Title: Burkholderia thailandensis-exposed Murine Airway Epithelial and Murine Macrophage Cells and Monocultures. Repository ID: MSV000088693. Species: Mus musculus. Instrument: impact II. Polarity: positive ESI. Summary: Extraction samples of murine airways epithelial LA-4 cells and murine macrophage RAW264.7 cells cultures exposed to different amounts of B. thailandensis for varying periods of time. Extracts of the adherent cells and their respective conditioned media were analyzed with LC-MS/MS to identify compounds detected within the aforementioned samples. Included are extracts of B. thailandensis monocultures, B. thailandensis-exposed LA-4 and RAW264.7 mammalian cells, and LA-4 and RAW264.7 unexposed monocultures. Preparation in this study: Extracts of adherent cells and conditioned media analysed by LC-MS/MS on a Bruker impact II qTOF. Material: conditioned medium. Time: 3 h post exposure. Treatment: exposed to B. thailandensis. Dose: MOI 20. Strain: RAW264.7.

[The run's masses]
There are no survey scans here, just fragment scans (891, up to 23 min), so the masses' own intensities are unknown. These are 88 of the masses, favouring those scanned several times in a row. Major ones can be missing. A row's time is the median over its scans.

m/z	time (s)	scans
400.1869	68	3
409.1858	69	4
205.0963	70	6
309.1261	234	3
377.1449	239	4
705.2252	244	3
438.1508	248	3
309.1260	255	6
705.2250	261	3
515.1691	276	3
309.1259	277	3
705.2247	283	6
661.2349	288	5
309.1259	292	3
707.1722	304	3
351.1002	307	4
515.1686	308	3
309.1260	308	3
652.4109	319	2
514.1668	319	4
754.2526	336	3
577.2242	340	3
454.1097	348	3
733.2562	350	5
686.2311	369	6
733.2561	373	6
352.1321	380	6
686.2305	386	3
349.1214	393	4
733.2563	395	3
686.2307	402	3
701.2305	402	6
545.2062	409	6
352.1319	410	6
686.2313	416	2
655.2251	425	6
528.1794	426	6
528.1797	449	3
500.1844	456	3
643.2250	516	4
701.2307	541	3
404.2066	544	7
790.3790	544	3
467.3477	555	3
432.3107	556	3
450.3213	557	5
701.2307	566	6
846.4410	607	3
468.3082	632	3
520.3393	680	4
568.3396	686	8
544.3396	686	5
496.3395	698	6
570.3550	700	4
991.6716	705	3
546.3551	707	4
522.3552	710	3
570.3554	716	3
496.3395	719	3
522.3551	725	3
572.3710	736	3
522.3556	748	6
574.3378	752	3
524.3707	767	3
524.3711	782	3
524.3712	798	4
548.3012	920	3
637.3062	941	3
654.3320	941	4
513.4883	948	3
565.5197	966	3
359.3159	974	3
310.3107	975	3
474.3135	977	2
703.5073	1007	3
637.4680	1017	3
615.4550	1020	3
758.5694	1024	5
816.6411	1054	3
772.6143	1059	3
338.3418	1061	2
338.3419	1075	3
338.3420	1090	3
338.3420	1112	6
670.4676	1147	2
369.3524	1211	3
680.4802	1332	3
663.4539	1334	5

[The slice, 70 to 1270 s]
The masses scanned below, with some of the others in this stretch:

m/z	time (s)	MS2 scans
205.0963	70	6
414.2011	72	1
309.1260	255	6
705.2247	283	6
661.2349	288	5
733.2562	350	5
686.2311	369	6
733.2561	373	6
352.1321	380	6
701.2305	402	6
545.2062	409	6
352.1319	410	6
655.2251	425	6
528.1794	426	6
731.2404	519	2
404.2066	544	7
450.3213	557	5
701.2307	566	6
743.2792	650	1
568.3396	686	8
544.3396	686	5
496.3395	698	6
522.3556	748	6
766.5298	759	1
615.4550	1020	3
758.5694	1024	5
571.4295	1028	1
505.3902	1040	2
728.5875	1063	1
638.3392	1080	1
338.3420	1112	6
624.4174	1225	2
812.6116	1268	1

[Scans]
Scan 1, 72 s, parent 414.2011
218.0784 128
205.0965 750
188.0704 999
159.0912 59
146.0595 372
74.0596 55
Best ion formula, uncertain: C22H28N3O5+. Estimated probability 0.50.
Peaks: 205.0965: C11H13N2O2+; 188.0704: C11H10NO2+; 159.0912: C10H11N2+; 146.0595: C9H8NO+; 74.0596: C3H8NO+

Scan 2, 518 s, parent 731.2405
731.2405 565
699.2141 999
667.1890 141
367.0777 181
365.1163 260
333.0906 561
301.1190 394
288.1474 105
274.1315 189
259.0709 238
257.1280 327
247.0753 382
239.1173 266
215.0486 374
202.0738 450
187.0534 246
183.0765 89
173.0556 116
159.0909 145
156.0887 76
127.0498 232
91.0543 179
Mass differences fit CH4O to 699.2141. Low-mass fragments fit 173.0556 C6H9N2O4+, 159.0909 C10H11N2+, 127.0498 C5H7N2O2+, 91.0543 C7H7+.

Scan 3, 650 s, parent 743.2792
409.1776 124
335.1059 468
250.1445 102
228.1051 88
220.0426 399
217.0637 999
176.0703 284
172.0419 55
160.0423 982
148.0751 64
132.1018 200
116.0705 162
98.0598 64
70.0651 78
Low-mass fragments fit 132.1018 C6H14NO2+, 116.0705 C5H10NO2+, 98.0598 C5H8NO+, 70.0651 C4H8N+.

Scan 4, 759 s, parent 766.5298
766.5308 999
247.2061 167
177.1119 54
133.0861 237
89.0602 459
[M+NH4]+ of C39H72O13; a weak lead is CCCCCCCCCc1ccc(OCCOCCOCCOCCOCCOCCOCCOCCOCCOCCOCCOCCO)cc1 or something close to it. Estimated probability 0.51.
Chance of each structure for C39H72O13 [M+NH4]+: 33% CCCCCCCCCc1ccc(OCCOCCOCCOCCOCCOCCOCCOCCOCCOCCOCCOCCO)cc1; 67% not listed
Peaks: 766.5308: C39H76NO13+ precursor; 247.2061: C17H27O+; 177.1119: C8H17O4+; 133.0861: C6H13O3+; 89.0602: C4H9O2+

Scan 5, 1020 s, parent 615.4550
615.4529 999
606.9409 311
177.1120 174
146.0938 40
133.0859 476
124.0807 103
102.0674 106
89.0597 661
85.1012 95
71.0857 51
Low-mass fragments fit 133.0859 C6H13O3+, 89.0597 C4H9O2+, 85.1012 C6H13+, 71.0857 C5H11+.

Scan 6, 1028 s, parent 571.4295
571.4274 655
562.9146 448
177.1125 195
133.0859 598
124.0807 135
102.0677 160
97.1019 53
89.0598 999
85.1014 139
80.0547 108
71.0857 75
Low-mass fragments fit 133.0859 C6H13O3+, 89.0598 C4H9O2+, 85.1014 C6H13+, 71.0857 C5H11+.

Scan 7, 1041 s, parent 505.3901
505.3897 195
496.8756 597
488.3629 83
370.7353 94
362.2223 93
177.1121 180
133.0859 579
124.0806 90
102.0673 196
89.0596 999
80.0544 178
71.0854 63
Low-mass fragments fit 133.0859 C6H13O3+, 89.0596 C4H9O2+, 71.0854 C5H11+.

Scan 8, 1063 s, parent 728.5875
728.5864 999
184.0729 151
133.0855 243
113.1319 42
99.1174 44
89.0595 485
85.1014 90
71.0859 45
Low-mass fragments fit 113.1319 C8H17+, 99.1174 C7H15+, 89.0595 C4H9O2+, 85.1014 C6H13+, 71.0859 C5H11+.

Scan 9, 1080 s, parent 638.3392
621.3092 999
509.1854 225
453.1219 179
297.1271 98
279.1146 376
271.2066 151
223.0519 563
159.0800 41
Best ion formula, uncertain: C33H54NO7P2+. Estimated probability 0.67.
Chance of each structure for C33H50O7P2 [M+NH4]+: 45% CC(C)(C)c1ccc(OP2OCC3(CO2)COP(=O)(Oc2ccc(C(C)(C)C)cc2C(C)(C)C)OC3)c(C(C)(C)C)c1; 55% not listed
Peaks: 621.3092: C33H51O7P2+ loss of NH3; 509.1854: C25H35O7P2+ loss of C8H19N; 453.1219: C21H27O7P2+ loss of C12H27N; 297.1271: C22H17O+; 279.1146: C15H20O3P+; 271.2066: C19H27O+; 223.0519: C11H12O3P+; 159.0800: C11H11O+

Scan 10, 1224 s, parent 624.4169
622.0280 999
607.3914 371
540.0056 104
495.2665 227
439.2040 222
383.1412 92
Best ion formula, uncertain: C38H59NO4P+. This ion alone may not settle the call. Much of the strong signal is not assigned to this ion.

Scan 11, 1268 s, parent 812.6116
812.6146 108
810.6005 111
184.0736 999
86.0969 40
Best ion formula, uncertain: C44H88NNaO8P+. Estimated probability 0.55. Likely class: Glycerophospholipids.
Peaks: 812.6146: C44H88NNaO8P+ precursor; 86.0969: C5H12N+

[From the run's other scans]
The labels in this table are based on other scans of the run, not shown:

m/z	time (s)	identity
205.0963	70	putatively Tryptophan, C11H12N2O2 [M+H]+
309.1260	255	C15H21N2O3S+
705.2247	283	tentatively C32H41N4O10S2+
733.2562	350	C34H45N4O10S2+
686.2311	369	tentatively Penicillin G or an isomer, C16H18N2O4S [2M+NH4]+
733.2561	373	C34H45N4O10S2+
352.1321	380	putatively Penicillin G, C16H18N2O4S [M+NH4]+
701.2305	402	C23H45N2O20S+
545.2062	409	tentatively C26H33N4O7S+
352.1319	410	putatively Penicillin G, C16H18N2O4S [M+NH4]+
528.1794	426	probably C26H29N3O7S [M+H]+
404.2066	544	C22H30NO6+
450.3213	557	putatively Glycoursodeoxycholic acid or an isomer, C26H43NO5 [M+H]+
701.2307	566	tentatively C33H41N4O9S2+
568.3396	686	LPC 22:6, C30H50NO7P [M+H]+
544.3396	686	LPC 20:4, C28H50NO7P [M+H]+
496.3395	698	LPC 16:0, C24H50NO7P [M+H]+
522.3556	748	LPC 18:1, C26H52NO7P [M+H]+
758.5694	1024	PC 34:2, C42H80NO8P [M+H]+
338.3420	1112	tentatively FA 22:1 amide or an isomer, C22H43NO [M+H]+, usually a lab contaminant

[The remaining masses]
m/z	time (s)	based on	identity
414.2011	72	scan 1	tentatively C22H28N3O5+
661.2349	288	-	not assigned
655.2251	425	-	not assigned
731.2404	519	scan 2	not assigned
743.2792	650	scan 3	not assigned
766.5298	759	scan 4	tentatively CCCCCCCCCc1ccc(OCCOCCOCCOCCOCCOCCOCCOCCOCCOCCOCCOCCO)cc1 or an isomer, C39H72O13 [M+NH4]+, usually a lab contaminant
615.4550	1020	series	likely a PEG-type polymer or detergent, one of a series with steps of C2H4O
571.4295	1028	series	likely a PEG-type polymer or detergent, one of a series with steps of C2H4O
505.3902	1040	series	likely a PEG-type polymer or detergent, one of a series with steps of C2H4O
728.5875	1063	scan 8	not assigned
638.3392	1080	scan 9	tentatively C33H54NO7P2+
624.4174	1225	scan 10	tentatively C38H59NO4P+ (the spectrum may be mixed)
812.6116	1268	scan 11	tentatively C44H88NNaO8P+